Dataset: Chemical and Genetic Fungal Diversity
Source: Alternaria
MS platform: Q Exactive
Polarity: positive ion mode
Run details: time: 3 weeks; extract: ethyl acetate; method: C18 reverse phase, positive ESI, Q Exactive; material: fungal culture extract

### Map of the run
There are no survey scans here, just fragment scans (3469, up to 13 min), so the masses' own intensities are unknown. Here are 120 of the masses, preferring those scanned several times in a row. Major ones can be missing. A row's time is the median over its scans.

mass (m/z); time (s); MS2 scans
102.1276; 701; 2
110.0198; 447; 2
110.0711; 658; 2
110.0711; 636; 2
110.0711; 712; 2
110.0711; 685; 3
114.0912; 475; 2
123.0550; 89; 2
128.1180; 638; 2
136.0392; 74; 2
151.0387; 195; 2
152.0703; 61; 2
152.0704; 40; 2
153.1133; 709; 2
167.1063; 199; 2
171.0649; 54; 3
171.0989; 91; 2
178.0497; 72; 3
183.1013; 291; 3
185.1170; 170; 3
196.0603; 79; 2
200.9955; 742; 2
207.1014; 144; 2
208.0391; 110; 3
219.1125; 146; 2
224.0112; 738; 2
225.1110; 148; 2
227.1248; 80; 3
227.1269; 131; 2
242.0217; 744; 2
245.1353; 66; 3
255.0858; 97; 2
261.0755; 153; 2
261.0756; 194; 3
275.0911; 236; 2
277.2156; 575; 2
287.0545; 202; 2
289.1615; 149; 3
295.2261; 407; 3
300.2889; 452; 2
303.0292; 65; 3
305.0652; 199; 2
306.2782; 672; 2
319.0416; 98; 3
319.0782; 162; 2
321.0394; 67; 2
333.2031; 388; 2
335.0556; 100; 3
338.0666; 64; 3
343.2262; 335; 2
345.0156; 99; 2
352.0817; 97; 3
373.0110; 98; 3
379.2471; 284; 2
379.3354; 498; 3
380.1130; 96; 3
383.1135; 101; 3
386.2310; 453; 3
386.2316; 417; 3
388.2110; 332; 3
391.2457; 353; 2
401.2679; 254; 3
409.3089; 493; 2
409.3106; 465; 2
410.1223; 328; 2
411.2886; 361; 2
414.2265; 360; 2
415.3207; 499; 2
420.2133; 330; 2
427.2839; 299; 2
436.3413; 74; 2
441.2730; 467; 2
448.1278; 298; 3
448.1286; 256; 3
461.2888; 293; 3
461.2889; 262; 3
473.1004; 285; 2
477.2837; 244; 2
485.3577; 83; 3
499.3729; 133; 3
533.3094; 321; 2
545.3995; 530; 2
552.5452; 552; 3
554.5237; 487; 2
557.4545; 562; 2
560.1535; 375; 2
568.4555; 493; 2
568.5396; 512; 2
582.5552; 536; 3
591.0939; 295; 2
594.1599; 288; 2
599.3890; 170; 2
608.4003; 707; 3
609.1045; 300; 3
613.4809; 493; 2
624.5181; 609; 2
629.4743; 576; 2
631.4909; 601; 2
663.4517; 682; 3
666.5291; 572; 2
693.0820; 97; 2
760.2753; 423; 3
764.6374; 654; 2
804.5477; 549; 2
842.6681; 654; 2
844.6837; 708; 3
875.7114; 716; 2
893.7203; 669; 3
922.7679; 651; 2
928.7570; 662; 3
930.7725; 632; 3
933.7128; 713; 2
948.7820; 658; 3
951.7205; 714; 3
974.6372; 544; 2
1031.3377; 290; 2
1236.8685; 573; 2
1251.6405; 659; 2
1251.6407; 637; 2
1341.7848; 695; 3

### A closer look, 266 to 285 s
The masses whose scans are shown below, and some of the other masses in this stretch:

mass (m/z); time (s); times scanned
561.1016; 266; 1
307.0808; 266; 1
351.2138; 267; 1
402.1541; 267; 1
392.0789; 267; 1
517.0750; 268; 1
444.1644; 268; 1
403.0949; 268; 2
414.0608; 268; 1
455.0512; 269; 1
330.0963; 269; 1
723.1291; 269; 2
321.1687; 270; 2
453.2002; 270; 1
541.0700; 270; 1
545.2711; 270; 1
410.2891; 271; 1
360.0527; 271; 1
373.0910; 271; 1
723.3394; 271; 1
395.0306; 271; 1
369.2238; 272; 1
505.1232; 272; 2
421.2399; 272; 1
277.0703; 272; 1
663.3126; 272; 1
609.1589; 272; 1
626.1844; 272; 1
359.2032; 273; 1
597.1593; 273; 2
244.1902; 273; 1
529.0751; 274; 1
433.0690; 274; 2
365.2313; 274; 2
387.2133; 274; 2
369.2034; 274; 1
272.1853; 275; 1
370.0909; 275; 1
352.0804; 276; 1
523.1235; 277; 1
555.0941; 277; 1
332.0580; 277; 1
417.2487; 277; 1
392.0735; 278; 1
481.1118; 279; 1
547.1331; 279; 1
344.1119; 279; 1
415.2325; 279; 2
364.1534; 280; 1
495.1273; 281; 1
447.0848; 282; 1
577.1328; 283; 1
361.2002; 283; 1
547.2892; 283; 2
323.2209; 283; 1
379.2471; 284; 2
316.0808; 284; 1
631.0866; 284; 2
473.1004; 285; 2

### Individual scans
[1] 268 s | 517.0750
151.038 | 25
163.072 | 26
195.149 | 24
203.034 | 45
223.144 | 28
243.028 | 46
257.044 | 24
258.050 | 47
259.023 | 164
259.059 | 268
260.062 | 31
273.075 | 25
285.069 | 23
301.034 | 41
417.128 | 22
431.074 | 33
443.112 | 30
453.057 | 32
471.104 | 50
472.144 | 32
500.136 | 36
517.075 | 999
Candidate ion formulas, none certain: C19H21N2O13S+, score 0.31. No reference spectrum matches.

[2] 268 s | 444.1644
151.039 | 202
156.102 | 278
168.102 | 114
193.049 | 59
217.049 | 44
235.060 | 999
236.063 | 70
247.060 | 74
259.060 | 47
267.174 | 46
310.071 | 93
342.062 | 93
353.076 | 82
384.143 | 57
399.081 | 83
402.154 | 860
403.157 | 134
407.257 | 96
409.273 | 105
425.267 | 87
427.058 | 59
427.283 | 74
Ion C23H26NO8+, likely [M+H]+ of C23H25NO8; structure open. Estimated probability 0.85.
Annotated peaks:
m/z 402.154 C21H24NO7+
m/z 384.143 C21H22NO6+
m/z 310.071 C17H12NO5+
m/z 267.174 C19H23O+
m/z 259.060 C14H11O5+
m/z 247.060 C13H11O5+
m/z 235.060 C12H11O5+
m/z 217.049 C12H9O4+
m/z 193.049 C10H9O4+
m/z 168.102 C9H14NO2+
m/z 156.102 C8H14NO2+
m/z 151.039 C8H7O3+

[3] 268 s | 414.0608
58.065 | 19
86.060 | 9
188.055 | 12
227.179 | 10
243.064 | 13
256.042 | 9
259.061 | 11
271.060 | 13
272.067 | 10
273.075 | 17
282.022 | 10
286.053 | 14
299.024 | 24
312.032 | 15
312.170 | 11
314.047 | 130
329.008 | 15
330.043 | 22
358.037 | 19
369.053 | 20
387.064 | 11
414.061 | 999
Ion C18H17NNaO7S+, likely [M+Na]+ of C18H17NO7S; structure open. This ion alone may not settle the call. Estimated probability 0.72.
Annotated peaks:
m/z 414.061 C18H17NNaO7S+ precursor
m/z 358.037 C17H12NO6S+
m/z 330.043 C16H12NO5S+
m/z 329.008 C14H10NaO6S+
m/z 314.047 C16H12NO4S+
m/z 312.032 C16H10NO4S+
m/z 299.024 C15H9NO4S+•
m/z 286.053 C15H12NO3S+
m/z 282.022 C15H8NO3S+
m/z 273.075 C15H13O5+
m/z 272.067 C16H11NNaO2+
m/z 271.060 C15H11O5+
m/z 243.064 C14H11O4+
m/z 188.055 C7H10NO5+
m/z 86.060 C4H8NO+
m/z 58.065 C3H8N+

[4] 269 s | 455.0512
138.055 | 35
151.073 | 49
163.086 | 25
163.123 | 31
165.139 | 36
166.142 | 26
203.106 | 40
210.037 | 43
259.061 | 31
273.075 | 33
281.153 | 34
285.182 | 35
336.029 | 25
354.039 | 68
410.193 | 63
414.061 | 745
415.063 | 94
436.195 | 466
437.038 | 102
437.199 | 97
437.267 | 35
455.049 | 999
Ion formula probably C19H16N2NaO8S+. This ion alone may not settle the call.

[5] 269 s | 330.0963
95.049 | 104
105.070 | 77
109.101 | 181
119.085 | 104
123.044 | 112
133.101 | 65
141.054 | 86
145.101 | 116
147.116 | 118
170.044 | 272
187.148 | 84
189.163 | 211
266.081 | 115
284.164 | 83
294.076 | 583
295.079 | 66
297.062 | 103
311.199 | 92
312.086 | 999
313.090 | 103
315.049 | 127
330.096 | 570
Ion C17H16NO6+, likely [M+H]+ of C17H15NO6; structure open. Estimated probability 0.76.
Annotated peaks:
m/z 330.096 C17H16NO6+ precursor
m/z 312.086 C17H14NO5+
m/z 297.062 C16H11NO5+•
m/z 294.076 C17H12NO4+
m/z 266.081 C16H12NO3+
m/z 170.044 C7H8NO4+
m/z 145.101 C11H13+
m/z 141.054 C7H9O3+
m/z 123.044 C7H7O2+
m/z 119.085 C9H11+
m/z 105.070 C8H9+
m/z 95.049 C6H7O+

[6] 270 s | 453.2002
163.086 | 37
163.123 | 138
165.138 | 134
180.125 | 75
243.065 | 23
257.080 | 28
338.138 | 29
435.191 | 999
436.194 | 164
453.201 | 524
Ion formula probably C25H29N2O6+. This scan alone may not settle the call. Estimated probability 0.63.
Annotated peaks:
m/z 453.201 C25H29N2O6+ precursor
m/z 435.191 C25H27N2O5+
m/z 165.138 C10H17N2+
m/z 163.123 C10H15N2+

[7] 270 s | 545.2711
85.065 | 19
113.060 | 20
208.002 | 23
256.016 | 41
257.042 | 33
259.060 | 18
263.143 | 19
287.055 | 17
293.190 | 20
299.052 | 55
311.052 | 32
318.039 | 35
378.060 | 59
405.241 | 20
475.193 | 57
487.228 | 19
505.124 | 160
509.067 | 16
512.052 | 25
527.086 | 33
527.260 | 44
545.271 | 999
Ion C28H42NaO9+, likely [M+Na]+ of C28H42O9; structure open.

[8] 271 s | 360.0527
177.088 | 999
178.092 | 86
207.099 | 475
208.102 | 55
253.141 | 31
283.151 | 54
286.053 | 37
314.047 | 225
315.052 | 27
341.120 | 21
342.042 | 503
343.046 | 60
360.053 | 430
Ion C17H14NO6S+, likely [M+H]+ of C17H13NO6S; structure open. Some main peaks are unassigned, so the spectrum may be mixed.

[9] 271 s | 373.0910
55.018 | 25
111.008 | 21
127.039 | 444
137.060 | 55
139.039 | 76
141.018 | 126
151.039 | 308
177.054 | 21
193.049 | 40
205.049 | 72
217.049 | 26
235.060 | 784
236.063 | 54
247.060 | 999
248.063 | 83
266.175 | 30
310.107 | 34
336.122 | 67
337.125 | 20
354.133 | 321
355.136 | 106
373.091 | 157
Ion C19H17O8+, likely [M+H]+ of C19H16O8; structure open. Estimated probability 0.98.
Annotated peaks:
m/z 373.091 C19H17O8+ precursor
m/z 247.060 C13H11O5+
m/z 235.060 C12H11O5+
m/z 205.049 C11H9O4+
m/z 193.049 C10H9O4+
m/z 151.039 C8H7O3+
m/z 141.018 C6H5O4+
m/z 139.039 C7H7O3+
m/z 137.060 C8H9O2+
m/z 127.039 C6H7O3+

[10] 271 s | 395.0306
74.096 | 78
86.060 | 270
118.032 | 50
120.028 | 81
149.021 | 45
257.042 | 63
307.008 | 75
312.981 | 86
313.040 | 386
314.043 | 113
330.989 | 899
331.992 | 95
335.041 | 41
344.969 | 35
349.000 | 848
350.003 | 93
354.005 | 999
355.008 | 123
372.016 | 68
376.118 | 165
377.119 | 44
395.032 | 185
Fragments with one fitting formula: 86.060 C4H8NO+, 74.096 C4H12N+. Formula: undetermined. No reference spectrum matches.

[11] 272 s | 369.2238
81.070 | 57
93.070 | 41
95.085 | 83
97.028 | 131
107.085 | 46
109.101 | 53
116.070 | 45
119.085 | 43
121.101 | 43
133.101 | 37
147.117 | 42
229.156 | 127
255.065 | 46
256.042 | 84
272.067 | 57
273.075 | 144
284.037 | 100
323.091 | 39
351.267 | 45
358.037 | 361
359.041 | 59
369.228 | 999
Fragments with one fitting formula: 147.117 C11H15+, 133.101 C10H13+, 121.101 C9H13+, 119.085 C9H11+, 116.070 C5H10NO2+, 109.101 C8H13+, 107.085 C8H11+, 97.028 C5H5O2+, 95.085 C7H11+, 93.070 C7H9+, 81.070 C6H9+. Formula: undetermined. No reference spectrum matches.

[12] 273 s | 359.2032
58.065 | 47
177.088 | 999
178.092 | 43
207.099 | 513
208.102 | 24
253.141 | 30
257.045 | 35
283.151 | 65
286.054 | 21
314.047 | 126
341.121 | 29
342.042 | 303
Ion formula C14H27N6O5+; adduct and structure open. Estimated probability 0.97. Likely class: Organonitrogen compounds.
Annotated peaks:
m/z 283.151 C11H19N6O3+
m/z 177.088 C7H9N6+
m/z 58.065 C3H8N+

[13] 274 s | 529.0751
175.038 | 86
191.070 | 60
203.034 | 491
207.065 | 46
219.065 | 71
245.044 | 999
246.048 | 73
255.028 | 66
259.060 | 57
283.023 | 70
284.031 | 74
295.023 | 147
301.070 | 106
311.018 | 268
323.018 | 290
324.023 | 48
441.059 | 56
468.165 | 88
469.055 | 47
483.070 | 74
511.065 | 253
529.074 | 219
Ion formula C28H17O11+; adduct and structure open. Estimated probability 0.98.
Annotated peaks:
m/z 529.074 C28H17O11+ precursor
m/z 511.065 C28H15O10+
m/z 483.070 C27H15O9+
m/z 441.059 C25H13O8+
m/z 245.044 C13H9O5+
m/z 203.034 C11H7O4+
m/z 175.038 C10H7O3+

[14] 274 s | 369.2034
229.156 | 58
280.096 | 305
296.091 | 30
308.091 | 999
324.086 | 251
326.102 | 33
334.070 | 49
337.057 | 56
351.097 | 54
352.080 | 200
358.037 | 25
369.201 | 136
Ion formula C21H30NaO4+; adduct and structure open. This scan alone may not settle the call. Some main peaks are unassigned, so the spectrum may be mixed.

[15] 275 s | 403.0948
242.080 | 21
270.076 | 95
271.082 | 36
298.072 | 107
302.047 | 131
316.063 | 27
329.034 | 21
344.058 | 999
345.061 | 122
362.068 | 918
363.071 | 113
Likely iron adduct ion: FeC18H23N2O5+. Estimated probability 0.65.

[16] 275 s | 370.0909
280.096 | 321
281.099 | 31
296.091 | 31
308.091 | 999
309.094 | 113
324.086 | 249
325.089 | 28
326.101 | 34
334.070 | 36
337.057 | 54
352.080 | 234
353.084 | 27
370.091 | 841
Ion C19H16NO7+, likely [M+H]+ of C19H15NO7; structure open. Estimated probability 0.97.
Annotated peaks:
m/z 370.091 C19H16NO7+ precursor
m/z 352.080 C19H14NO6+
m/z 324.086 C18H14NO5+
m/z 308.091 C18H14NO4+
m/z 280.096 C17H14NO3+

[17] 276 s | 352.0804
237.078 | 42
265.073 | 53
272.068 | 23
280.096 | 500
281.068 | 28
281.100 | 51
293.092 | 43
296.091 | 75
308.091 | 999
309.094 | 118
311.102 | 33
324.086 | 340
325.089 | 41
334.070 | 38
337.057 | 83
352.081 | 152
Elutes with scan 16, and the two masses fit one molecule, C19H15NO7, as [M+H]+ there and [M+H-H2O]+ here. That would make the ion C19H14NO6+.
Annotated peaks:
m/z 352.081 C19H14NO6+ precursor
m/z 324.086 C18H14NO5+
m/z 308.091 C18H14NO4+
m/z 296.091 C17H14NO4+
m/z 280.096 C17H14NO3+

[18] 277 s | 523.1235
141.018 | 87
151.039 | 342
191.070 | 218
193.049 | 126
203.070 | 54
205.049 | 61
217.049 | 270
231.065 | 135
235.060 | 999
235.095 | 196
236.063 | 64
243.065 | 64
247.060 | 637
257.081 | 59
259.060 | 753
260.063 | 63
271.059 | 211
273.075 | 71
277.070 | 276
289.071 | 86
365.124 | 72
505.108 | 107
Ion C27H23O11+, likely [M+H]+ of C27H22O11; structure open. Estimated probability 0.94.
Annotated peaks:
m/z 289.071 C15H13O6+
m/z 277.070 C14H13O6+
m/z 273.075 C15H13O5+
m/z 271.059 C15H11O5+
m/z 259.060 C14H11O5+
m/z 257.081 C15H13O4+
m/z 247.060 C13H11O5+
m/z 243.065 C14H11O4+
m/z 235.060 C12H11O5+
m/z 231.065 C13H11O4+
m/z 217.049 C12H9O4+
m/z 205.049 C11H9O4+
m/z 203.070 C12H11O3+
m/z 193.049 C10H9O4+
m/z 191.070 C11H11O3+
m/z 151.039 C8H7O3+
m/z 141.018 C6H5O4+

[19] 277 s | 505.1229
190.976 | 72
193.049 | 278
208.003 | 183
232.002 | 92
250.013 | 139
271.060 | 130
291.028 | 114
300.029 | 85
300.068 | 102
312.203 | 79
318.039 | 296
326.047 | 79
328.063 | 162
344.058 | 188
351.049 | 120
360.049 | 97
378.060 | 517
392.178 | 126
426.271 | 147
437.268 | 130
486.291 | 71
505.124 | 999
Candidate ion formulas, none certain: C18H25N4O11S+, score 0.20. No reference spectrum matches.

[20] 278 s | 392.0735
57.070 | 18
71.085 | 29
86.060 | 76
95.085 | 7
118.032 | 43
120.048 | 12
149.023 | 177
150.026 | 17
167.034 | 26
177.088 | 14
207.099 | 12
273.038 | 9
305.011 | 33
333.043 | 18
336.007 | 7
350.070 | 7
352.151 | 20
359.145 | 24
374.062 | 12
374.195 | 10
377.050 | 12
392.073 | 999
Elutes with scan 16, and the two masses fit one molecule, C19H15NO7, as [M+H]+ there and [M+Na]+ here. So this ion is probably C19H15NNaO7+.
Annotated peaks:
m/z 392.073 C19H15NNaO7+ precursor
m/z 374.062 C19H13NNaO6+
m/z 273.038 C14H9O6+
m/z 167.034 C8H7O4+
m/z 149.023 C8H5O3+
m/z 86.060 C4H8NO+

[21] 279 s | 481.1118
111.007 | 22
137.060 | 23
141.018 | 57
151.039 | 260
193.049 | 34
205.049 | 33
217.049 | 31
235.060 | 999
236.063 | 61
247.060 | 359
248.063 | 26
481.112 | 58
Ion formula C25H21O10+; adduct and structure open. Estimated probability 0.98.
Annotated peaks:
m/z 481.112 C25H21O10+ precursor
m/z 247.060 C13H11O5+
m/z 235.060 C12H11O5+
m/z 151.039 C8H7O3+
m/z 141.018 C6H5O4+

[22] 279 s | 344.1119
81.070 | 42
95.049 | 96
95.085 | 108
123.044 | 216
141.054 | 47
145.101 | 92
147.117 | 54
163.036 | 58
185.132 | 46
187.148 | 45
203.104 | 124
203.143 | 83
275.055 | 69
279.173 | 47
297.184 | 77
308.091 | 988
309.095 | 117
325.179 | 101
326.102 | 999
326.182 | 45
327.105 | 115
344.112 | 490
Ion C18H18NO6+, likely [M+H]+ of C18H17NO6; structure open. Estimated probability 0.82.
Annotated peaks:
m/z 344.112 C18H18NO6+ precursor
m/z 326.102 C18H16NO5+
m/z 308.091 C18H14NO4+
m/z 275.055 C14H11O6+
m/z 145.101 C11H13+
m/z 141.054 C7H9O3+
m/z 123.044 C7H7O2+
m/z 95.085 C7H11+
m/z 95.049 C6H7O+
m/z 81.070 C6H9+

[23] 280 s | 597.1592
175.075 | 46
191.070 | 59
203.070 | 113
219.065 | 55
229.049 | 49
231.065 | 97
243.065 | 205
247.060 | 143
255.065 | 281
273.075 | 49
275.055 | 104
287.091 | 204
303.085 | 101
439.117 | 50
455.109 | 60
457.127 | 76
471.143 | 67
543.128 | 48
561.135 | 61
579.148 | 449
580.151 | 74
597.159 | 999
Ion formula C30H29O13+; adduct and structure open. Estimated probability 0.93.
Annotated peaks:
m/z 597.159 C30H29O13+ precursor
m/z 579.148 C30H27O12+
m/z 543.128 C30H23O10+
m/z 471.143 C28H23O7+
m/z 457.127 C27H21O7+
m/z 439.117 C27H19O6+
m/z 303.085 C16H15O6+
m/z 287.091 C16H15O5+
m/z 275.055 C14H11O6+
m/z 273.075 C15H13O5+
m/z 255.065 C15H11O4+
m/z 247.060 C13H11O5+
m/z 243.065 C14H11O4+
m/z 231.065 C13H11O4+
m/z 229.049 C13H9O4+
m/z 219.065 C12H11O4+
m/z 203.070 C12H11O3+
m/z 191.070 C11H11O3+
m/z 175.075 C11H11O2+

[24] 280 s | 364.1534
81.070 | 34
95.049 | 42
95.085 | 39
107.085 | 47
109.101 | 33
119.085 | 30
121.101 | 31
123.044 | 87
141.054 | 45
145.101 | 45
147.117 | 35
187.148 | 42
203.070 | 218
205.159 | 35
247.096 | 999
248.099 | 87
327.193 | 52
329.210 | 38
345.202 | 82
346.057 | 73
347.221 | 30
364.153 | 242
Ion formula probably C22H22NO4+. This scan alone may not settle the call. Estimated probability 0.79.
Annotated peaks:
m/z 364.153 C22H22NO4+ precursor
m/z 247.096 C14H15O4+
m/z 203.070 C12H11O3+
m/z 145.101 C11H13+
m/z 141.054 C7H9O3+
m/z 123.044 C7H7O2+
m/z 107.085 C8H11+
m/z 95.049 C6H7O+

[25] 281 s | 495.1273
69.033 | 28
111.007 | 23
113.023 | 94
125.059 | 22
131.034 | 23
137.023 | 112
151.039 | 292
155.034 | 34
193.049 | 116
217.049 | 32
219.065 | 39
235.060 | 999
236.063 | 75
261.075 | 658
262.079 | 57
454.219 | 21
Ion formula C26H23O10+; adduct and structure open. Estimated probability 0.99.
Annotated peaks:
m/z 261.075 C14H13O5+
m/z 235.060 C12H11O5+
m/z 193.049 C10H9O4+
m/z 151.039 C8H7O3+
m/z 137.023 C7H5O3+
m/z 113.023 C5H5O3+

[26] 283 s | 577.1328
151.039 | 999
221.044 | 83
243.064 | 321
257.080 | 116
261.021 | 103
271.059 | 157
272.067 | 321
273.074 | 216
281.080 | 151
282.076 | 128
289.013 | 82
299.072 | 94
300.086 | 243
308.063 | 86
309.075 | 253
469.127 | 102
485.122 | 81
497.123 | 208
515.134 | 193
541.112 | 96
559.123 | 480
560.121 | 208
Ion C30H25O12+, likely [M+H]+ of C30H24O12; structure open. Estimated probability 0.94.
Annotated peaks:
m/z 559.123 C30H23O11+
m/z 541.112 C30H21O10+
m/z 515.134 C29H23O9+
m/z 497.123 C29H21O8+
m/z 485.122 C28H21O8+
m/z 469.127 C28H21O7+
m/z 309.075 C18H13O5+
m/z 281.080 C17H13O4+
m/z 272.067 C15H12O5+•
m/z 271.059 C15H11O5+
m/z 257.080 C15H13O4+
m/z 243.064 C14H11O4+
m/z 221.044 C11H9O5+
m/z 151.039 C8H7O3+

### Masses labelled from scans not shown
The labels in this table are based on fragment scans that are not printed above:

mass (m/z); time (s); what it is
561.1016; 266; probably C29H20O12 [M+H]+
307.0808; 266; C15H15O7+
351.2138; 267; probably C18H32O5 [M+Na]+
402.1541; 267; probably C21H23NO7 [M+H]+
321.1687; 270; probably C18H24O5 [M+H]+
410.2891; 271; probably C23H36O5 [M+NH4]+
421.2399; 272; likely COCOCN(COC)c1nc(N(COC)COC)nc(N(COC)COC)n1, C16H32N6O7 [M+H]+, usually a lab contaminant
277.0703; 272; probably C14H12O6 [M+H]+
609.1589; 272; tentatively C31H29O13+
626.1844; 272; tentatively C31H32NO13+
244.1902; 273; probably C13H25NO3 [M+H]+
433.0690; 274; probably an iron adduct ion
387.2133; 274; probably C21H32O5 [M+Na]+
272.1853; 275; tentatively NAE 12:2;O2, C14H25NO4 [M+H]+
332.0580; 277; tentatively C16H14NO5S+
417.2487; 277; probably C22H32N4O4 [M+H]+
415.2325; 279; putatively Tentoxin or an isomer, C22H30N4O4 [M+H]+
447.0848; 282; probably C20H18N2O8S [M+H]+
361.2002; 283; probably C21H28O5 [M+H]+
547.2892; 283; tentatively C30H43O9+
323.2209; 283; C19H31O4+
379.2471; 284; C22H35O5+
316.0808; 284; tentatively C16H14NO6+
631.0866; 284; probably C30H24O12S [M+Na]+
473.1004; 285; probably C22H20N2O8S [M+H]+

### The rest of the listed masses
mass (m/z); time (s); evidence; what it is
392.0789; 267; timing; probably [M+H]+ of the molecule that gives 414.0608 (C18H17NO7S)
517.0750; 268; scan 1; no label
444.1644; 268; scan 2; probably C23H25NO8 [M+H]+
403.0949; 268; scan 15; probably an iron adduct ion
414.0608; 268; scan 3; probably C18H17NO7S [M+Na]+
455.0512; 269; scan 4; tentatively C19H16N2NaO8S+
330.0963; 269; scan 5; probably C17H15NO6 [M+H]+
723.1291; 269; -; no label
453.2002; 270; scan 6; tentatively C25H29N2O6+
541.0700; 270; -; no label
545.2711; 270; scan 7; probably C28H42O9 [M+Na]+
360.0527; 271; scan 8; probably C17H13NO6S [M+H]+ (the spectrum may be mixed)
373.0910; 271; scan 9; probably C19H16O8 [M+H]+
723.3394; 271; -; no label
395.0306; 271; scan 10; no label
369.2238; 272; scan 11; no label
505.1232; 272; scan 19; no label
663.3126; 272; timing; probably [2M+Na]+ of the molecule that gives 321.1687 (C18H24O5)
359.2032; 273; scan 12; C14H27N6O5+
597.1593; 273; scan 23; C30H29O13+
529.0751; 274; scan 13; C28H17O11+
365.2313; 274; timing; probably [M+H]+ of the molecule that gives 387.2133 (C21H32O5)
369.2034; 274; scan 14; probably C21H30NaO4+ (the spectrum may be mixed)
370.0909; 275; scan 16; probably C19H15NO7 [M+H]+
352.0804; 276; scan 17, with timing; probably [M+H-H2O]+ of the molecule that gives 370.0909 (C19H15NO7)
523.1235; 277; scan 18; probably C27H22O11 [M+H]+
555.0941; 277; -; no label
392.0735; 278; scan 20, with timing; probably [M+Na]+ of the molecule that gives 370.0909 (C19H15NO7)
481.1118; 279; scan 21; C25H21O10+
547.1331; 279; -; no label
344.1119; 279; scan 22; probably C18H17NO6 [M+H]+
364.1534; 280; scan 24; tentatively C22H22NO4+
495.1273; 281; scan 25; C26H23O10+
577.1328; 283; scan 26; probably C30H24O12 [M+H]+

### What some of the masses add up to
- At 268 s, 2 masses probably come from one molecule, C18H17NO7S: 414.0608 [M+Na]+ and 392.0789 [M+H]+.
- At 270 s, 2 masses probably come from one molecule, C18H24O5: 321.1687 [M+H]+ and 663.3126 [2M+Na]+.
- At 274 s, 2 masses probably come from one molecule, C21H32O5: 387.2133 [M+Na]+ and 365.2313 [M+H]+.
- At 275 s, 3 masses probably come from one molecule, C19H15NO7: 370.0909 [M+H]+, 392.0735 [M+Na]+ and 352.0804 [M+H-H2O]+.